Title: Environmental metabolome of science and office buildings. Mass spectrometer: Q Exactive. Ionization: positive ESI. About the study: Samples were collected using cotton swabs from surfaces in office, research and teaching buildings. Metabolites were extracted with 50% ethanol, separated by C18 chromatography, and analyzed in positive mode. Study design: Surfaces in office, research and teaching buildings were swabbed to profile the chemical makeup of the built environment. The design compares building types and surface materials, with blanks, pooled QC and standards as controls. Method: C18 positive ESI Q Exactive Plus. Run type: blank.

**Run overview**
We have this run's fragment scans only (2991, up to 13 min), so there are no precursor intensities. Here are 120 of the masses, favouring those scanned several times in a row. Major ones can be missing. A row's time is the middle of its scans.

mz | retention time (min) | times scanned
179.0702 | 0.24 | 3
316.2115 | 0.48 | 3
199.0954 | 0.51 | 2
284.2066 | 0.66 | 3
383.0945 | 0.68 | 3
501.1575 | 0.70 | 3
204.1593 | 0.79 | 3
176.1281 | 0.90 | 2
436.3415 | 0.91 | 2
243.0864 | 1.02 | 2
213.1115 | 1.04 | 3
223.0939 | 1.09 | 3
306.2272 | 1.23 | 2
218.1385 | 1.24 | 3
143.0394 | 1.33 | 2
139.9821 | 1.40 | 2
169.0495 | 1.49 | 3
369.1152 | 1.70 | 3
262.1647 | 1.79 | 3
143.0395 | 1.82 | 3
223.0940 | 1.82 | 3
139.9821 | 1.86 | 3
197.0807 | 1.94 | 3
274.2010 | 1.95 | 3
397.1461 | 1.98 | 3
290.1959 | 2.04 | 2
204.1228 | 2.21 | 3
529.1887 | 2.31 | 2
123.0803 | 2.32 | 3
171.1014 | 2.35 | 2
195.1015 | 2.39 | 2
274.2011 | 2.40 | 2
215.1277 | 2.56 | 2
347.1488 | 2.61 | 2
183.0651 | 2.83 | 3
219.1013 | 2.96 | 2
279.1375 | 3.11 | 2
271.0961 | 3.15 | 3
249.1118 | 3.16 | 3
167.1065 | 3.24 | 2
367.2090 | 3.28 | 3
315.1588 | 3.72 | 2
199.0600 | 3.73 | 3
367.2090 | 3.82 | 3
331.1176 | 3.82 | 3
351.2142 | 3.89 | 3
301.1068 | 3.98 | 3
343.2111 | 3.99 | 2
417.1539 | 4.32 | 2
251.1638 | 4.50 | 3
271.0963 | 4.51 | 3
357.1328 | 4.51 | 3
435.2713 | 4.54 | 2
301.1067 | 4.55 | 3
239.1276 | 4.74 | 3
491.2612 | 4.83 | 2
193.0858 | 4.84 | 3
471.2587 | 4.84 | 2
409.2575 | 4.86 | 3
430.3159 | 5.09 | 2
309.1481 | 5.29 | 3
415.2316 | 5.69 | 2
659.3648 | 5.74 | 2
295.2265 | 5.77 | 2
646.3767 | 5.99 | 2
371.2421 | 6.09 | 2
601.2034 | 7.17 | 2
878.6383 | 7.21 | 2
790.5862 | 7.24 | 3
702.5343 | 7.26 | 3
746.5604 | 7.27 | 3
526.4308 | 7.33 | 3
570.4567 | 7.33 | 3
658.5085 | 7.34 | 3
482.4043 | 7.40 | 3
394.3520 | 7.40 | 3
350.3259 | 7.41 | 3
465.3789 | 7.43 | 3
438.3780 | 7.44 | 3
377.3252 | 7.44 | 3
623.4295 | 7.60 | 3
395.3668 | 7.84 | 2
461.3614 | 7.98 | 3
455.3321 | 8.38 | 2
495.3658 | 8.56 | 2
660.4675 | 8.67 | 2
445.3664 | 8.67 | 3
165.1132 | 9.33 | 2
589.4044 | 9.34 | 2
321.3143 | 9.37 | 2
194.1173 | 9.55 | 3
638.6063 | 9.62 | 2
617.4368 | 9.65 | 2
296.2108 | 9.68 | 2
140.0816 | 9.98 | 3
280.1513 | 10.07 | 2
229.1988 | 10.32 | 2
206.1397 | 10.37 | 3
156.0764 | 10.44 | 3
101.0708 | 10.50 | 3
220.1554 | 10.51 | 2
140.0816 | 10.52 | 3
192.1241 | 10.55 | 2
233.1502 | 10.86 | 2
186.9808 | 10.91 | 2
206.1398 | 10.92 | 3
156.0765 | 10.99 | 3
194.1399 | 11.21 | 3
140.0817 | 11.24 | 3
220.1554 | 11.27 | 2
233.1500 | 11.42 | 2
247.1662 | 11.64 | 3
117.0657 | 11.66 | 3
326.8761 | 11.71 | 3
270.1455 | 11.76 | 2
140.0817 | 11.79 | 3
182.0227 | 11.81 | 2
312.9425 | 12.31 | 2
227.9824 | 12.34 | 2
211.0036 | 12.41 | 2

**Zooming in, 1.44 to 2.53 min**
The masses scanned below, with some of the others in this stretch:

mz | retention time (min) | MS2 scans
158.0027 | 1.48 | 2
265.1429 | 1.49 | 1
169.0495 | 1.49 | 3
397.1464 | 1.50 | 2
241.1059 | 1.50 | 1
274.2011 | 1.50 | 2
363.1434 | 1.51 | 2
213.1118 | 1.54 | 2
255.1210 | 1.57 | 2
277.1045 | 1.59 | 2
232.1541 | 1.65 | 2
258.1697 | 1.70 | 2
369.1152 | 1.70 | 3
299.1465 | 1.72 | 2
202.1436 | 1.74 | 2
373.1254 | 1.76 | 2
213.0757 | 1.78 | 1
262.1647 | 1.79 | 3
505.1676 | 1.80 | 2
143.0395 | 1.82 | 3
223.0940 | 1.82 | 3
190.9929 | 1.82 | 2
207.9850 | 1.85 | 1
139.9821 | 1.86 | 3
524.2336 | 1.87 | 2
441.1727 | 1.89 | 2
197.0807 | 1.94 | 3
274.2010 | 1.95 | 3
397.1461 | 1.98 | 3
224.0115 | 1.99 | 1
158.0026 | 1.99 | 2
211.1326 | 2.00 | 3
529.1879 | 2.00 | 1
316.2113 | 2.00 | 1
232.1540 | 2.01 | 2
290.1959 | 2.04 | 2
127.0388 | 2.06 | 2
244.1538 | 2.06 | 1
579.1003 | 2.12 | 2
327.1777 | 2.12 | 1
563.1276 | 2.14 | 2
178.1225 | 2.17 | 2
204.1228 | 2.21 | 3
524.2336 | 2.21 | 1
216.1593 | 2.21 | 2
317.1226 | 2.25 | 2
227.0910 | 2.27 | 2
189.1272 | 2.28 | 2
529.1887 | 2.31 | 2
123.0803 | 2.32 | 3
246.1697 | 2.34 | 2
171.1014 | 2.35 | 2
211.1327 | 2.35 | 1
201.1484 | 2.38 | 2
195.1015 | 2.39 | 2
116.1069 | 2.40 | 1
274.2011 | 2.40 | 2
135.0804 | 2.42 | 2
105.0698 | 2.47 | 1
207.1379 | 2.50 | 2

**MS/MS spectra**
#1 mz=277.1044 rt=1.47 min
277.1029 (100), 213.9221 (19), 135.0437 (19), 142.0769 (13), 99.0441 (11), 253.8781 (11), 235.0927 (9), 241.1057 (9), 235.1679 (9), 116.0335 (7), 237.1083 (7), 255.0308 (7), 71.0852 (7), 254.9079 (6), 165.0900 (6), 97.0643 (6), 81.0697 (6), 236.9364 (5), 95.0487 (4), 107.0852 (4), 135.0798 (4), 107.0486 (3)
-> C13H18NaO5+; most likely C13H18O5 as [M+Na]+. No structure assigned. This scan alone may not settle the call. Estimated probability 0.72.
Peak formulas, by exact mass:
m/z 71.0852 C5H11+
m/z 81.0697 C6H9+ (C7H9NaO5 lost)
m/z 95.0487 C6H7O+ (C7H11NaO4 lost)
m/z 97.0643 C6H9O+ (C7H9NaO4 lost)
m/z 99.0441 C5H7O2+ (C8H11NaO3 lost)
m/z 107.0486 C7H7O+ (C6H11NaO4 lost)
m/z 107.0852 C8H11+ (C5H7NaO5 lost)
m/z 135.0437 C8H7O2+ (C5H11NaO3 lost)
m/z 135.0798 C9H11O+ (C4H7NaO4 lost)
m/z 142.0769 C11H10+•
m/z 165.0900 C10H13O2+ (C3H5NaO3 lost)
m/z 277.1029 C13H18NaO5+ precursor

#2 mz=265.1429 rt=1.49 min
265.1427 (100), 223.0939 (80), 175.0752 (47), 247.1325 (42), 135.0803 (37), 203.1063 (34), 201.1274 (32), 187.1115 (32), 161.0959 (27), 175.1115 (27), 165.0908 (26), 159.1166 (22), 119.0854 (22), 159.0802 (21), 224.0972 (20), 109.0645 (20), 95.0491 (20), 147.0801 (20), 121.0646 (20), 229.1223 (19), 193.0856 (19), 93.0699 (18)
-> C15H21O4+; most likely C15H20O4 as [M+H]+. No structure assigned. Estimated probability 0.84.
Peak formulas, by exact mass:
m/z 93.0699 C7H9+ (C8H12O4 lost)
m/z 95.0491 C6H7O+ (C9H14O3 lost)
m/z 109.0645 C7H9O+ (C8H12O3 lost)
m/z 119.0854 C9H11+ (C6H10O4 lost)
m/z 121.0646 C8H9O+ (C7H12O3 lost)
m/z 135.0803 C9H11O+ (C6H10O3 lost)
m/z 147.0801 C10H11O+ (C5H10O3 lost)
m/z 159.0802 C11H11O+ (C4H10O3 lost)
m/z 159.1166 C12H15+ (C3H6O4 lost)
m/z 161.0959 C11H13O+ (C4H8O3 lost)
m/z 165.0908 C10H13O2+ (C5H8O2 lost)
m/z 175.0752 C11H11O2+ (C4H10O2 lost)
m/z 175.1115 C12H15O+ (C3H6O3 lost)
m/z 187.1115 C13H15O+ (C2H6O3 lost)
m/z 193.0856 C11H13O3+ (C4H8O lost)
m/z 201.1274 C14H17O+ (CH2O2 + H2O lost)
m/z 203.1063 C13H15O2+ (C2H6O2 lost)
m/z 229.1223 C15H17O2+ (2 H2O lost)
m/z 247.1325 C15H19O3+ (H2O lost)
m/z 265.1427 C15H21O4+ precursor

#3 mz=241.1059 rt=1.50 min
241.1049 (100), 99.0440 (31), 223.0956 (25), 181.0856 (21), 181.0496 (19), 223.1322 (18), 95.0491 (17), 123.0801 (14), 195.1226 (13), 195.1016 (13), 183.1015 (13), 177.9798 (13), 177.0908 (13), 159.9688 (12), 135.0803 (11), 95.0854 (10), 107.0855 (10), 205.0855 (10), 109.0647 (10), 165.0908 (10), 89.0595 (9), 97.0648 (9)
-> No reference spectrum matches. Candidate ion formulas, none certain: C12H17O5+, score 0.86. The first would be C12H16O5 as [M+H]+. Under C12H17O5+: fragments: 223.0956 C12H15O4+, 205.0855 C12H13O3+, 195.1016 C11H15O3+, 183.1015 C10H15O3+, 181.0856 C10H13O3+, 181.0496 C9H9O4+, 177.0908 C11H13O2+, 165.0908 C10H13O2+, 135.0803 C9H11O+, 109.0647 C7H9O+, 107.0855 C8H11+, 99.0440 C5H7O2+, 97.0648 C6H9O+, 95.0854 C7H11+, 95.0491 C6H7O+, 89.0595 C4H9O2+. Losses from the precursor: H2O to 223.0956, CH2O2 to 195.1016, C2H4O2 to 181.0856, C6H10O4 to 95.0491.

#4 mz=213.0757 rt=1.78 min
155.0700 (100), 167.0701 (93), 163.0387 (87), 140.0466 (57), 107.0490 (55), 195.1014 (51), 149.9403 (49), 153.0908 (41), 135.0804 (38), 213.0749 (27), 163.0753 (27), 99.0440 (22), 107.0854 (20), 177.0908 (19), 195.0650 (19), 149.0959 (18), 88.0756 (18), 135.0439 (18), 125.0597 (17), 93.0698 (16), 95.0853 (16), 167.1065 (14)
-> [M+H]+ of C10H12O5; best candidate, uncertain: Danielone, COc1cc(C(=O)CO)cc(OC)c1O. Estimated probability 0.65.
Peak formulas, by exact mass:
m/z 93.0698 C7H9+ (C3H4O5 lost)
m/z 95.0853 C7H11+ (C3H2O5 lost)
m/z 99.0440 C5H7O2+ (C5H6O3 lost)
m/z 107.0490 C7H7O+ (C3H6O4 lost)
m/z 107.0854 C8H11+ (C2H2O5 lost)
m/z 125.0597 C7H9O2+ (C3H4O3 lost)
m/z 135.0439 C8H7O2+ (C2H6O3 lost)
m/z 135.0804 C9H11O+ (CH2O4 lost)
m/z 140.0466 C7H8O3+•
m/z 155.0700 C8H11O3+ (C2H2O2 lost)
m/z 163.0387 C9H7O3+
m/z 167.0701 C9H11O3+ (CH2O2 lost)
m/z 195.0650 C10H11O4+ (H2O lost)
m/z 213.0749 C10H13O5+ precursor
Ranked candidates for C10H12O5 [M+H]+:
Danielone, COc1cc(C(=O)CO)cc(OC)c1O (65%)
not listed (35%)

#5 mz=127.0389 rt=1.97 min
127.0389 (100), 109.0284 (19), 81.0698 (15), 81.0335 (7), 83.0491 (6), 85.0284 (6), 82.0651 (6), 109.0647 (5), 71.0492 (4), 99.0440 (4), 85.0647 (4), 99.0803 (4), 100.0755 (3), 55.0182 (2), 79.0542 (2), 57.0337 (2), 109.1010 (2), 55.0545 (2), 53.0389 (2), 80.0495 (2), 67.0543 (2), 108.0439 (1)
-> Ion formula C6H7O3+; adduct and structure open. Estimated probability 1.00.
Peak formulas, by exact mass:
m/z 53.0389 C4H5+ (C2H2O3 lost)
m/z 55.0182 C3H3O+ (C3H4O2 lost)
m/z 55.0545 C4H7+ (C2O3 lost)
m/z 57.0337 C3H5O+ (C3H2O2 lost)
m/z 71.0492 C4H7O+ (C2O2 lost)
m/z 81.0335 C5H5O+ (CH2O2 lost)
m/z 83.0491 C5H7O+ (CO2 lost)
m/z 85.0284 C4H5O2+ (C2H2O lost)
m/z 99.0440 C5H7O2+ (CO lost)
m/z 109.0284 C6H5O2+ (H2O lost)
m/z 127.0389 C6H7O3+ precursor

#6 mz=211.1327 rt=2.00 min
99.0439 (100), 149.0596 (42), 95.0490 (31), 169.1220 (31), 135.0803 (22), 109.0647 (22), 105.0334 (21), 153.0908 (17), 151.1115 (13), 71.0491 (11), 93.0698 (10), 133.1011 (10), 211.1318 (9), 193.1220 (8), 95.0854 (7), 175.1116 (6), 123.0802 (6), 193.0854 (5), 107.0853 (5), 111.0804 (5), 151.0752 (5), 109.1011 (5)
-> Ion formula C12H19O3+; adduct and structure open. Estimated probability 1.00.
Peak formulas, by exact mass:
m/z 71.0491 C4H7O+ (C8H12O2 lost)
m/z 93.0698 C7H9+ (C5H10O3 lost)
m/z 95.0490 C6H7O+ (C6H12O2 lost)
m/z 95.0854 C7H11+ (C5H8O3 lost)
m/z 99.0439 C5H7O2+ (C7H12O lost)
m/z 105.0334 C7H5O+
m/z 107.0853 C8H11+ (C4H8O3 lost)
m/z 109.0647 C7H9O+ (C5H10O2 lost)
m/z 109.1011 C8H13+ (C4H6O3 lost)
m/z 111.0804 C7H11O+ (C5H8O2 lost)
m/z 133.1011 C10H13+ (C2H6O3 lost)
m/z 135.0803 C9H11O+ (C3H8O2 lost)
m/z 149.0596 C9H9O2+
m/z 151.0752 C9H11O2+ (C3H8O lost)
m/z 151.1115 C10H15O+ (C2H4O2 lost)
m/z 153.0908 C9H13O2+ (C3H6O lost)
m/z 169.1220 C10H17O2+ (C2H2O lost)
m/z 175.1116 C12H15O+ (2 H2O lost)
m/z 193.1220 C12H17O2+ (H2O lost)
m/z 211.1318 C12H19O3+ precursor

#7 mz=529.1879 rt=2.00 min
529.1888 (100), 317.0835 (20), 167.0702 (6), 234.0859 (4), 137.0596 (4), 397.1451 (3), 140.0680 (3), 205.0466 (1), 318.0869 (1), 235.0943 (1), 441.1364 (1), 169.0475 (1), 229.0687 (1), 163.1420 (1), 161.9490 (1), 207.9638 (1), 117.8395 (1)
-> C22H34NaO13+; most likely C22H34O13 as [M+Na]+. No structure assigned. Estimated probability 0.92.
Peak formulas, by exact mass:
m/z 137.0596 C8H9O2+
m/z 167.0702 C9H11O3+
m/z 169.0475 C6H10NaO4+
m/z 205.0466 C9H10NaO4+
m/z 229.0687 C8H14NaO6+
m/z 234.0859 C11H15NaO4+•
m/z 235.0943 C11H16NaO4+
m/z 317.0835 C11H18NaO9+
m/z 397.1451 C17H26NaO9+ (C5H8O4 lost)
m/z 441.1364 C18H26NaO11+ (C4H8O2 lost)
m/z 529.1888 C22H34NaO13+ precursor

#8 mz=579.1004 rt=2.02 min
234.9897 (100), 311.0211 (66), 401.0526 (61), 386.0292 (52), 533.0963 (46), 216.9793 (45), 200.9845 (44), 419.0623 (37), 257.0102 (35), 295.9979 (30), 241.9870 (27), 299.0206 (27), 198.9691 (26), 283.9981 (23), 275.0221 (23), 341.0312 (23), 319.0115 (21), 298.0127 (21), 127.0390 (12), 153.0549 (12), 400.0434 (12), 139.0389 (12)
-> Formula only (level 4): ion C22H27O16S+; adduct uncertain.
Peak formulas, by exact mass:
m/z 127.0390 C6H7O3+
m/z 139.0389 C7H7O3+
m/z 153.0549 C8H9O3+
m/z 200.9845 C7H5O5S+
m/z 216.9793 C7H5O6S+
m/z 234.9897 C7H7O7S+
m/z 241.9870 C9H6O6S+•
m/z 257.0102 C10H9O6S+
m/z 275.0221 C10H11O7S+
m/z 283.9981 C11H8O7S+•
m/z 295.9979 C12H8O7S+•
m/z 298.0127 C12H10O7S+•
m/z 299.0206 C12H11O7S+
m/z 311.0211 C13H11O7S+
m/z 319.0115 C11H11O9S+
m/z 341.0312 C14H13O8S+
m/z 386.0292 C15H14O10S+•
m/z 400.0434 C19H12O10+•
m/z 401.0526 C16H17O10S+ (C6H10O6 lost)
m/z 419.0623 C16H19O11S+ (C6H8O5 lost)
m/z 533.0963 C21H25O14S+ (CH2O2 lost)

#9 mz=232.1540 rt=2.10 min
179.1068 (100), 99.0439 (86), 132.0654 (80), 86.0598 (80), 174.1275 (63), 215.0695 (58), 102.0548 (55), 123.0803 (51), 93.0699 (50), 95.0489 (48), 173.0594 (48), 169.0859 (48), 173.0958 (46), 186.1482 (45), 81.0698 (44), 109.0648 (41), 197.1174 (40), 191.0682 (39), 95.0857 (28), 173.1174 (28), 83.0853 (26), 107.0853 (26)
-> Ion formula C11H22NO4+; adduct and structure open. Estimated probability 1.00.
Peak formulas, by exact mass:
m/z 81.0698 C6H9+ (C5H13NO4 lost)
m/z 83.0853 C6H11+ (C5H11NO4 lost)
m/z 93.0699 C7H9+
m/z 95.0489 C6H7O+
m/z 95.0857 C7H11+ (C4H11NO4 lost)
m/z 99.0439 C5H7O2+ (C6H15NO2 lost)
m/z 107.0853 C8H11+
m/z 109.0648 C7H9O+
m/z 169.0859 C9H13O3+
m/z 173.1174 C9H17O3+ (C2H5NO lost)
m/z 179.1068 C11H15O2+ (2 H2O + NH3 lost)
m/z 186.1482 C10H20NO2+ (CH2O2 lost)
m/z 197.1174 C11H17O3+ (H2O + NH3 lost)

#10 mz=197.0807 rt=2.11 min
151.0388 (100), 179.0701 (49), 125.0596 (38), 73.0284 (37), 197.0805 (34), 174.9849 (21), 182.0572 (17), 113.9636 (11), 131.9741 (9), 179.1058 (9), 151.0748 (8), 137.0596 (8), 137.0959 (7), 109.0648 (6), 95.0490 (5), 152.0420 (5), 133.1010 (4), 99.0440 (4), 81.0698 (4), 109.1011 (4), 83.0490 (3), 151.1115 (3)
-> Ion formula C10H13O4+; adduct and structure open. Estimated probability 1.00. Class: Organooxygen compounds.
Peak formulas, by exact mass:
m/z 73.0284 C3H5O2+ (C7H8O2 lost)
m/z 95.0490 C6H7O+ (C4H6O3 lost)
m/z 109.0648 C7H9O+ (C3H4O3 lost)
m/z 125.0596 C7H9O2+ (C3H4O2 lost)
m/z 137.0596 C8H9O2+ (C2H4O2 lost)
m/z 151.0388 C8H7O3+ (C2H6O lost)
m/z 151.0748 C9H11O2+ (CH2O2 lost)
m/z 179.0701 C10H11O3+ (H2O lost)
m/z 182.0572 C9H10O4+•
m/z 197.0805 C10H13O4+ precursor

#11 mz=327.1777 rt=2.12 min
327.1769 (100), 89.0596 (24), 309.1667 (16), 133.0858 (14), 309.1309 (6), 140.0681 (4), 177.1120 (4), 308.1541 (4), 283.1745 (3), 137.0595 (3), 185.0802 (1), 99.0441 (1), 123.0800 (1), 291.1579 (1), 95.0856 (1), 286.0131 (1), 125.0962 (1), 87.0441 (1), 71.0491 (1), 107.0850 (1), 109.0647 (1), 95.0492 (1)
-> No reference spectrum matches. Candidate ion formulas, none certain: C15H28NaO6+, score 0.60. The first would be C15H28O6 as [M+Na]+. Under C15H28NaO6+: assigned ions: 309.1667 C15H26NaO5+, 185.0802 C9H13O4+, 177.1120 C8H17O4+, 137.0595 C8H9O2+, 133.0858 C6H13O3+, 109.0647 C7H9O+, 107.0850 C8H11+, 99.0441 C5H7O2+, 95.0856 C7H11+, 95.0492 C6H7O+, 89.0596 C4H9O2+, 87.0441 C4H7O2+, 71.0491 C4H7O+. Losses from the precursor: H2O to 309.1667.

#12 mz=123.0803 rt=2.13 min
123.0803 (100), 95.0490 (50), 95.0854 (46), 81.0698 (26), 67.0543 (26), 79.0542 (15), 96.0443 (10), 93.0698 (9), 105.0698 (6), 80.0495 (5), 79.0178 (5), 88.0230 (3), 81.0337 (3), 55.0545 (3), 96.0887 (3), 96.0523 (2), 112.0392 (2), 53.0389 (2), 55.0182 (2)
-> Ion formula C8H11O+; adduct and structure open. Estimated probability 1.00.
Peak formulas, by exact mass:
m/z 55.0545 C4H7+ (C4H4O lost)
m/z 67.0543 C5H7+ (C3H4O lost)
m/z 79.0178 C5H3O+ (C3H8 lost)
m/z 79.0542 C6H7+ (C2H4O lost)
m/z 81.0337 C5H5O+ (C3H6 lost)
m/z 81.0698 C6H9+ (C2H2O lost)
m/z 93.0698 C7H9+ (CH2O lost)
m/z 95.0490 C6H7O+ (C2H4 lost)
m/z 95.0854 C7H11+ (CO lost)
m/z 105.0698 C8H9+ (H2O lost)

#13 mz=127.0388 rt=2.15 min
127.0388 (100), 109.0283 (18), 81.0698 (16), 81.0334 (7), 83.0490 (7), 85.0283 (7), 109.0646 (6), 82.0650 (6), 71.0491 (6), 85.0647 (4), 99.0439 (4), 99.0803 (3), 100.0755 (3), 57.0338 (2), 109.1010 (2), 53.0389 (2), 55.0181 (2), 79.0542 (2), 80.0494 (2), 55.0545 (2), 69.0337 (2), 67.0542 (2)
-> Ion formula C6H7O3+; adduct and structure open. Estimated probability 1.00.
Peak formulas, by exact mass:
m/z 53.0389 C4H5+ (C2H2O3 lost)
m/z 55.0181 C3H3O+ (C3H4O2 lost)
m/z 55.0545 C4H7+ (C2O3 lost)
m/z 57.0338 C3H5O+ (C3H2O2 lost)
m/z 69.0337 C4H5O+ (C2H2O2 lost)
m/z 71.0491 C4H7O+ (C2O2 lost)
m/z 81.0334 C5H5O+ (CH2O2 lost)
m/z 83.0490 C5H7O+ (CO2 lost)
m/z 85.0283 C4H5O2+ (C2H2O lost)
m/z 99.0439 C5H7O2+ (CO lost)
m/z 109.0283 C6H5O2+ (H2O lost)
m/z 127.0388 C6H7O3+ precursor

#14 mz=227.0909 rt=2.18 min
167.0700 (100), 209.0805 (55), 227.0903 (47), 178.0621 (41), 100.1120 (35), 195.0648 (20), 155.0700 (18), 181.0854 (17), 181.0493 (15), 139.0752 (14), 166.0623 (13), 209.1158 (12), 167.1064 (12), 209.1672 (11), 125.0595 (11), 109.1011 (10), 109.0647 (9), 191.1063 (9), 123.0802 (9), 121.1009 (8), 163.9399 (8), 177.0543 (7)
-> Ion formula C11H15O5+; adduct and structure open. May be an in-source fragment. Estimated probability 1.00.
Peak formulas, by exact mass:
m/z 109.0647 C7H9O+ (C4H6O4 lost)
m/z 109.1011 C8H13+ (C3H2O5 lost)
m/z 125.0595 C7H9O2+ (C4H6O3 lost)
m/z 139.0752 C8H11O2+ (C3H4O3 lost)
m/z 155.0700 C8H11O3+ (C3H4O2 lost)
m/z 166.0623 C9H10O3+•
m/z 167.0700 C9H11O3+ (C2H4O2 lost)
m/z 177.0543 C10H9O3+
m/z 178.0621 C10H10O3+•
m/z 181.0493 C9H9O4+ (C2H6O lost)
m/z 181.0854 C10H13O3+ (CH2O2 lost)
m/z 195.0648 C10H11O4+ (CH4O lost)
m/z 209.0805 C11H13O4+ (H2O lost)
m/z 227.0903 C11H15O5+ precursor

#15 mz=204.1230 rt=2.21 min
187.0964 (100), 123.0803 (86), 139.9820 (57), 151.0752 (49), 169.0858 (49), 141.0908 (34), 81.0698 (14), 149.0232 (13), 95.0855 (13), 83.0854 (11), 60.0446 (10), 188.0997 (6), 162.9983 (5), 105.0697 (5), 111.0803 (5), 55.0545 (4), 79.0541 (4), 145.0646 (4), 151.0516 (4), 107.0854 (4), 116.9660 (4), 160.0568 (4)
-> C9H18NO4+; most likely C9H14O4 as [M+NH4]+. No structure assigned. Estimated probability 0.97.
Peak formulas, by exact mass:
m/z 55.0545 C4H7+ (C5H11NO4 lost)
m/z 79.0541 C6H7+
m/z 81.0698 C6H9+ (C3H9NO4 lost)
m/z 83.0854 C6H11+ (C3H7NO4 lost)
m/z 95.0855 C7H11+ (C2H7NO4 lost)
m/z 105.0697 C8H9+
m/z 111.0803 C7H11O+ (C2H7NO3 lost)
m/z 141.0908 C8H13O2+ (CH5NO2 lost)
m/z 151.0752 C9H11O2+ (2 H2O + NH3 lost)
m/z 169.0858 C9H13O3+ (H2O + NH3 lost)
m/z 187.0964 C9H15O4+ (NH3 lost)

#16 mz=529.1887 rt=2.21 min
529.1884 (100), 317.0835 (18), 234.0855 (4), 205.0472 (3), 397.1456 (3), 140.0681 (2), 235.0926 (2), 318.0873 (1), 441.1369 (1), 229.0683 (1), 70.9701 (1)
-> C22H34NaO13+; most likely C22H34O13 as [M+Na]+. No structure assigned. Estimated probability 0.95.
Peak formulas, by exact mass:
m/z 205.0472 C9H10NaO4+
m/z 229.0683 C8H14NaO6+
m/z 234.0855 C11H15NaO4+•
m/z 317.0835 C11H18NaO9+
m/z 397.1456 C17H26NaO9+ (C5H8O4 lost)
m/z 529.1884 C22H34NaO13+ precursor

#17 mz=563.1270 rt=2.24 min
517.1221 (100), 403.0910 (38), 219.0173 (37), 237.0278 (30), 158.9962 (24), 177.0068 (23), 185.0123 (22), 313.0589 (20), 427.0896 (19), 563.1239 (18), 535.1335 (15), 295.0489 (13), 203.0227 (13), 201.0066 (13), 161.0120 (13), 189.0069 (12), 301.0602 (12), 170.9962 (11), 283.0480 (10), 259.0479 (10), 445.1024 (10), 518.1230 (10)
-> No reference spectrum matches. Formula: undetermined. Losses from the precursor: CO to 535.1335, CH2O2 to 517.1221.

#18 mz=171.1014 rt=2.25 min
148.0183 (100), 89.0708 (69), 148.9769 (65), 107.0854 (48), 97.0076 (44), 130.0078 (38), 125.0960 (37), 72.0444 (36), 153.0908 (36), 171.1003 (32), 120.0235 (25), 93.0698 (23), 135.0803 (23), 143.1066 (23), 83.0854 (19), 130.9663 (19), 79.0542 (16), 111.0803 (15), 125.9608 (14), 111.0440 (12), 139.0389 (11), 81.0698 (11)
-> C9H15O3+; most likely C9H14O3 as [M+H]+. No structure assigned.

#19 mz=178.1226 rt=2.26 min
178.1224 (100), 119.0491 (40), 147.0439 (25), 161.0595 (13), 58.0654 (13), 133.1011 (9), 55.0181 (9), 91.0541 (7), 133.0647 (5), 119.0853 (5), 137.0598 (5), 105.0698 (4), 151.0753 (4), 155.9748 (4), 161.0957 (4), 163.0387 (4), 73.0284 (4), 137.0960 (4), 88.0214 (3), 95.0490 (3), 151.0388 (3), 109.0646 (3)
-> Ion formula C11H16NO+; adduct and structure open. Estimated probability 0.94.
Peak formulas, by exact mass:
m/z 55.0181 C3H3O+ (C8H13N lost)
m/z 58.0654 C3H8N+ (C8H8O lost)
m/z 91.0541 C7H7+ (C4H9NO lost)
m/z 95.0490 C6H7O+ (C5H9N lost)
m/z 105.0698 C8H9+ (C3H7NO lost)
m/z 109.0646 C7H9O+ (C4H7N lost)
m/z 119.0491 C8H7O+ (C3H9N lost)
m/z 119.0853 C9H11+ (C2H5NO lost)
m/z 133.0647 C9H9O+ (C2H7N lost)
m/z 133.1011 C10H13+ (CH3NO lost)
m/z 137.0960 C9H13O+ (C2H3N lost)
m/z 161.0957 C11H13O+ (NH3 lost)
m/z 178.1224 C11H16NO+ precursor
Ranked candidates for C11H16NO [M]+:
trimethyl(phenacyl)azanium, C[N+](C)(C)CC(=O)c1ccccc1 (33%)
not listed (67%)

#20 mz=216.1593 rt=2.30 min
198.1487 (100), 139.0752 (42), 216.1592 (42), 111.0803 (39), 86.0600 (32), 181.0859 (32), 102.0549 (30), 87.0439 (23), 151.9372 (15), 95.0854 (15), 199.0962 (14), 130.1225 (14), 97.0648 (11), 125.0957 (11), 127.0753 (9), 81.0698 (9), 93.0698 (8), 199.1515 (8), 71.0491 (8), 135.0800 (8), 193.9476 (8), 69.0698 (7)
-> Ion formula C11H22NO3+; adduct and structure open. Estimated probability 1.00.
Peak formulas, by exact mass:
m/z 69.0698 C5H9+ (C6H13NO3 lost)
m/z 71.0491 C4H7O+ (C7H15NO2 lost)
m/z 81.0698 C6H9+ (C5H13NO3 lost)
m/z 86.0600 C4H8NO+ (C7H14O2 lost)
m/z 87.0439 C4H7O2+ (C7H15NO lost)
m/z 93.0698 C7H9+
m/z 95.0854 C7H11+ (C4H11NO3 lost)
m/z 97.0648 C6H9O+ (C5H13NO2 lost)
m/z 102.0549 C4H8NO2+ (C7H14O lost)
m/z 111.0803 C7H11O+ (C4H11NO2 lost)
m/z 127.0753 C7H11O2+ (C4H11NO lost)
m/z 130.1225 C7H16NO+ (C4H6O2 lost)
m/z 135.0800 C9H11O+
m/z 139.0752 C8H11O2+
m/z 198.1487 C11H20NO2+ (H2O lost)
m/z 216.1592 C11H22NO3+ precursor

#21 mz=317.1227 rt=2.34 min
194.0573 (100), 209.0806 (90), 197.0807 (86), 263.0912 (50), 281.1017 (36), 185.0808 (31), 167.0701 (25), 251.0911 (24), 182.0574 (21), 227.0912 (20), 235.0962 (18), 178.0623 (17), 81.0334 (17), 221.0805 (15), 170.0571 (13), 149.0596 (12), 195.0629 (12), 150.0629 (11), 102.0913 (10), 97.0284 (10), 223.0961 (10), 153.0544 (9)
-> C14H21O8+; most likely C14H20O8 as [M+H]+. No structure assigned. Estimated probability 0.96.
Peak formulas, by exact mass:
m/z 81.0334 C5H5O+
m/z 97.0284 C5H5O2+
m/z 149.0596 C9H9O2+ (C5H12O6 lost)
m/z 153.0544 C8H9O3+ (C6H12O5 lost)
m/z 167.0701 C9H11O3+ (C5H10O5 lost)
m/z 170.0571 C8H10O4+•
m/z 178.0623 C10H10O3+•
m/z 182.0574 C9H10O4+•
m/z 185.0808 C9H13O4+ (C5H8O4 lost)
m/z 194.0573 C10H10O4+•
m/z 197.0807 C10H13O4+ (C4H8O4 lost)
m/z 209.0806 C11H13O4+ (C3H8O4 lost)
m/z 221.0805 C12H13O4+
m/z 223.0961 C12H15O4+ (C2H6O4 lost)
m/z 227.0912 C11H15O5+ (C3H6O3 lost)
m/z 235.0962 C13H15O4+
m/z 251.0911 C13H15O5+
m/z 263.0912 C14H15O5+ (3 H2O lost)
m/z 281.1017 C14H17O6+ (2 H2O lost)

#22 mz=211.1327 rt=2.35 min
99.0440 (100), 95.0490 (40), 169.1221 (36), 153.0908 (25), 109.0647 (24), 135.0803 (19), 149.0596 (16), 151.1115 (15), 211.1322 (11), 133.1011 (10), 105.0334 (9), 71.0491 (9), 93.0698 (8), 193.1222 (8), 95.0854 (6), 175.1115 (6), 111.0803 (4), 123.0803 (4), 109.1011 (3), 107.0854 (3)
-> Ion formula C12H19O3+; adduct and structure open. Estimated probability 1.00.
Peak formulas, by exact mass:
m/z 71.0491 C4H7O+ (C8H12O2 lost)
m/z 93.0698 C7H9+ (C5H10O3 lost)
m/z 95.0490 C6H7O+ (C6H12O2 lost)
m/z 95.0854 C7H11+ (C5H8O3 lost)
m/z 99.0440 C5H7O2+ (C7H12O lost)
m/z 105.0334 C7H5O+
m/z 109.0647 C7H9O+ (C5H10O2 lost)
m/z 111.0803 C7H11O+ (C5H8O2 lost)
m/z 133.1011 C10H13+ (C2H6O3 lost)
m/z 135.0803 C9H11O+ (C3H8O2 lost)
m/z 149.0596 C9H9O2+
m/z 151.1115 C10H15O+ (C2H4O2 lost)
m/z 153.0908 C9H13O2+ (C3H6O lost)
m/z 169.1221 C10H17O2+ (C2H2O lost)
m/z 175.1115 C12H15O+ (2 H2O lost)
m/z 193.1222 C12H17O2+ (H2O lost)
m/z 211.1322 C12H19O3+ precursor

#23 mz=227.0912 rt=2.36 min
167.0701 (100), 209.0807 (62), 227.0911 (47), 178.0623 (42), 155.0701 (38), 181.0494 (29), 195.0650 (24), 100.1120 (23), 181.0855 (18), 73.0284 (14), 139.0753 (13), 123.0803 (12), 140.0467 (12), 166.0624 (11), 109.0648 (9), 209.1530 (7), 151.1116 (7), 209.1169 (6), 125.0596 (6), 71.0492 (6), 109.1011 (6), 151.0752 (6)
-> Ion formula C11H15O5+; adduct and structure open. Estimated probability 1.00.
Peak formulas, by exact mass:
m/z 71.0492 C4H7O+ (C7H8O4 lost)
m/z 73.0284 C3H5O2+ (C8H10O3 lost)
m/z 109.0648 C7H9O+ (C4H6O4 lost)
m/z 109.1011 C8H13+ (C3H2O5 lost)
m/z 125.0596 C7H9O2+ (C4H6O3 lost)
m/z 139.0753 C8H11O2+ (C3H4O3 lost)
m/z 140.0467 C7H8O3+•
m/z 151.0752 C9H11O2+ (C2H4O3 lost)
m/z 155.0701 C8H11O3+ (C3H4O2 lost)
m/z 166.0624 C9H10O3+•
m/z 167.0701 C9H11O3+ (C2H4O2 lost)
m/z 178.0623 C10H10O3+•
m/z 181.0494 C9H9O4+ (C2H6O lost)
m/z 181.0855 C10H13O3+ (CH2O2 lost)
m/z 195.0650 C10H11O4+ (CH4O lost)
m/z 209.0807 C11H13O4+ (H2O lost)
m/z 227.0911 C11H15O5+ precursor

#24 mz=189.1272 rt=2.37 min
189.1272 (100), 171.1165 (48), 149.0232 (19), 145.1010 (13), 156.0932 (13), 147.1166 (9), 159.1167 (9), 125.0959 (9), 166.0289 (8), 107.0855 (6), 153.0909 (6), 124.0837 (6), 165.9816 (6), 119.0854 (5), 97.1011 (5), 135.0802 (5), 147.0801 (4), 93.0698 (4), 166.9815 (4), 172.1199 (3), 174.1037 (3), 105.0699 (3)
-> Ion formula C13H17O+; adduct and structure open. Estimated probability 0.99.
Peak formulas, by exact mass:
m/z 93.0698 C7H9+ (C6H8O lost)
m/z 97.1011 C7H13+ (C6H4O lost)
m/z 105.0699 C8H9+ (C5H8O lost)
m/z 107.0855 C8H11+ (C5H6O lost)
m/z 119.0854 C9H11+ (C4H6O lost)
m/z 135.0802 C9H11O+ (C4H6 lost)
m/z 145.1010 C11H13+ (C2H4O lost)
m/z 147.0801 C10H11O+ (C3H6 lost)
m/z 147.1166 C11H15+ (C2H2O lost)
m/z 156.0932 C12H12+•
m/z 159.1167 C12H15+ (CH2O lost)
m/z 171.1165 C13H15+ (H2O lost)
m/z 189.1272 C13H17O+ precursor

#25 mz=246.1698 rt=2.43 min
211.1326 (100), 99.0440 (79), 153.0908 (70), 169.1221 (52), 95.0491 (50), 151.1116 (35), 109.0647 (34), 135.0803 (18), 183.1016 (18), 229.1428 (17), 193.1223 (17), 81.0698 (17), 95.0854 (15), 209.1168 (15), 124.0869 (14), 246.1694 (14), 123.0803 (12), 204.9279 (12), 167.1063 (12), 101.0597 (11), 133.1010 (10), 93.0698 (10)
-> Ion formula C12H24NO4+; adduct and structure open. Estimated probability 1.00.
Peak formulas, by exact mass:
m/z 81.0698 C6H9+ (C6H15NO4 lost)
m/z 93.0698 C7H9+
m/z 95.0491 C6H7O+
m/z 95.0854 C7H11+ (C5H13NO4 lost)
m/z 99.0440 C5H7O2+ (C7H17NO2 lost)
m/z 101.0597 C5H9O2+ (C7H15NO2 lost)
m/z 109.0647 C7H9O+
m/z 133.1010 C10H13+
m/z 135.0803 C9H11O+
m/z 151.1116 C10H15O+
m/z 153.0908 C9H13O2+
m/z 167.1063 C10H15O2+
m/z 169.1221 C10H17O2+ (C2H7NO2 lost)
m/z 183.1016 C10H15O3+
m/z 193.1223 C12H17O2+ (2 H2O + NH3 lost)
m/z 211.1326 C12H19O3+ (H2O + NH3 lost)
m/z 229.1428 C12H21O4+ (NH3 lost)
m/z 246.1694 C12H24NO4+ precursor

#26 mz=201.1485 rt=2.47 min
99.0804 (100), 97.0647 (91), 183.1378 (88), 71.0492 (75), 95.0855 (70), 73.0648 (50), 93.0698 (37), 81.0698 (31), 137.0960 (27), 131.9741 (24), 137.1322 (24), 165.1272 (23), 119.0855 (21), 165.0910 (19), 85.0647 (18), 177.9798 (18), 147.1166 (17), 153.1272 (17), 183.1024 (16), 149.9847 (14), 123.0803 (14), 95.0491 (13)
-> Ion formula C11H21O3+; adduct and structure open. Estimated probability 1.00.
Peak formulas, by exact mass:
m/z 71.0492 C4H7O+ (C7H14O2 lost)
m/z 73.0648 C4H9O+ (C7H12O2 lost)
m/z 81.0698 C6H9+ (C5H12O3 lost)
m/z 85.0647 C5H9O+ (C6H12O2 lost)
m/z 93.0698 C7H9+
m/z 95.0491 C6H7O+
m/z 95.0855 C7H11+ (C4H10O3 lost)
m/z 97.0647 C6H9O+ (C5H12O2 lost)
m/z 99.0804 C6H11O+ (C5H10O2 lost)
m/z 119.0855 C9H11+
m/z 137.0960 C9H13O+
m/z 137.1322 C10H17+ (CH2O2 + H2O lost)
m/z 147.1166 C11H15+ (3 H2O lost)
m/z 153.1272 C10H17O+ (CH4O2 lost)
m/z 165.1272 C11H17O+ (2 H2O lost)
m/z 183.1378 C11H19O2+ (H2O lost)

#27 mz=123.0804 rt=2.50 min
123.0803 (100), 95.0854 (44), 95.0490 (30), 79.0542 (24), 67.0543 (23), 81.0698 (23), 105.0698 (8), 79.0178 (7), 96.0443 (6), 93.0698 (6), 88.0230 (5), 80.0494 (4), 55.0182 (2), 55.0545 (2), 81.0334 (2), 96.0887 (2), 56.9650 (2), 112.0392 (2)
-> Ion formula C8H11O+; adduct and structure open. Estimated probability 1.00.
Peak formulas, by exact mass:
m/z 55.0182 C3H3O+ (C5H8 lost)
m/z 55.0545 C4H7+ (C4H4O lost)
m/z 67.0543 C5H7+ (C3H4O lost)
m/z 79.0178 C5H3O+ (C3H8 lost)
m/z 79.0542 C6H7+ (C2H4O lost)
m/z 81.0334 C5H5O+ (C3H6 lost)
m/z 81.0698 C6H9+ (C2H2O lost)
m/z 93.0698 C7H9+ (CH2O lost)
m/z 95.0490 C6H7O+ (C2H4 lost)
m/z 95.0854 C7H11+ (CO lost)
m/z 105.0698 C8H9+ (H2O lost)

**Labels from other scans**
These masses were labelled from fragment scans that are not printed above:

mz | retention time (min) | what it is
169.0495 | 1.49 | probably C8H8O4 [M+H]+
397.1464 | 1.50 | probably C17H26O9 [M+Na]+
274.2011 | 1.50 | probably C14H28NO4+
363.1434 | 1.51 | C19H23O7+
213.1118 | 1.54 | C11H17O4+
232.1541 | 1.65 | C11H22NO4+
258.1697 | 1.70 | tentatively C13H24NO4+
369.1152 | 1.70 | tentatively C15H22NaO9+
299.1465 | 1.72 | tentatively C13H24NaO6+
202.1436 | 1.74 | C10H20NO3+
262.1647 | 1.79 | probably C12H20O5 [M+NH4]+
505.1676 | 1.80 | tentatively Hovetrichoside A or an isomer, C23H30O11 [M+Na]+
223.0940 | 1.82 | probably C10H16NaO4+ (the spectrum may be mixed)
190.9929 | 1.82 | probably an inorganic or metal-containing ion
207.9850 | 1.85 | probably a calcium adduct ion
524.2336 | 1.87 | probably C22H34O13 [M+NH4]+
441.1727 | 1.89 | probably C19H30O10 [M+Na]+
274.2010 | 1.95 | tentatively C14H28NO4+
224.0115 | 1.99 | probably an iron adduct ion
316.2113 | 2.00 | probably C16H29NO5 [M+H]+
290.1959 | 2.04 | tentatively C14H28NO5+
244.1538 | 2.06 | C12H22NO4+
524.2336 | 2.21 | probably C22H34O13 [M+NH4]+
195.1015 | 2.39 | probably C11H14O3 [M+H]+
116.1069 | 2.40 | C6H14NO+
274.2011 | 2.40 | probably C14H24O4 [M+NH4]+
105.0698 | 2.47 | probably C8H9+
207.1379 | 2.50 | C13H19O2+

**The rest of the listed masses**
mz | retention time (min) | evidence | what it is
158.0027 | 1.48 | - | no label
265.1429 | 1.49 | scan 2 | probably C15H20O4 [M+H]+
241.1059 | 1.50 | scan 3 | no label
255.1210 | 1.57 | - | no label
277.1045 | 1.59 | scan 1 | probably C13H18O5 [M+Na]+
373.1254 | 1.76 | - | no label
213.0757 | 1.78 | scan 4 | tentatively Danielone, C10H12O5 [M+H]+
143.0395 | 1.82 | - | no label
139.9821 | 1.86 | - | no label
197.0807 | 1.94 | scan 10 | C10H13O4+
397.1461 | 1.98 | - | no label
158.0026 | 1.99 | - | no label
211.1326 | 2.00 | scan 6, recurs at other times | C12H19O3+ (perhaps background, or a peak's tail)
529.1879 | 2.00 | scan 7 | probably C22H34O13 [M+Na]+
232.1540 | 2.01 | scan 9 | C11H22NO4+
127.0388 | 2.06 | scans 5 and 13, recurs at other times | C6H7O3+ (perhaps background, or a peak's tail)
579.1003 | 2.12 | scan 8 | C22H27O16S+
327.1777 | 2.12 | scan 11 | no label
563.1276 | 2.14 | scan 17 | no label
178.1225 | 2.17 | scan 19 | C11H16NO+
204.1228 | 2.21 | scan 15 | probably C9H14O4 [M+NH4]+
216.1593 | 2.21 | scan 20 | C11H22NO3+
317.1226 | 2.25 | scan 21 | probably C14H20O8 [M+H]+
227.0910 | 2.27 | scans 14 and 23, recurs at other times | C11H15O5+ (perhaps background, or a peak's tail)
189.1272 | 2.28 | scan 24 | C13H17O+
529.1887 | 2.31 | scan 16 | probably C22H34O13 [M+Na]+
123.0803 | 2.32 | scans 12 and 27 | C8H11O+
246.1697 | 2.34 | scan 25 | C12H24NO4+
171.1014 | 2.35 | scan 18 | probably C9H14O3 [M+H]+
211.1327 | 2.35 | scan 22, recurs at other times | C12H19O3+ (perhaps background, or a peak's tail)
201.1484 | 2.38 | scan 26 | C11H21O3+
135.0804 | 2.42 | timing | probably [M+H-2H2O]+ of the molecule that gives 171.1014 (C9H14O3)

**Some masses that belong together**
- At 2.35 min, 2 masses probably come from one molecule, C9H14O3: 171.1014 [M+H]+ and 135.0804 [M+H-2H2O]+.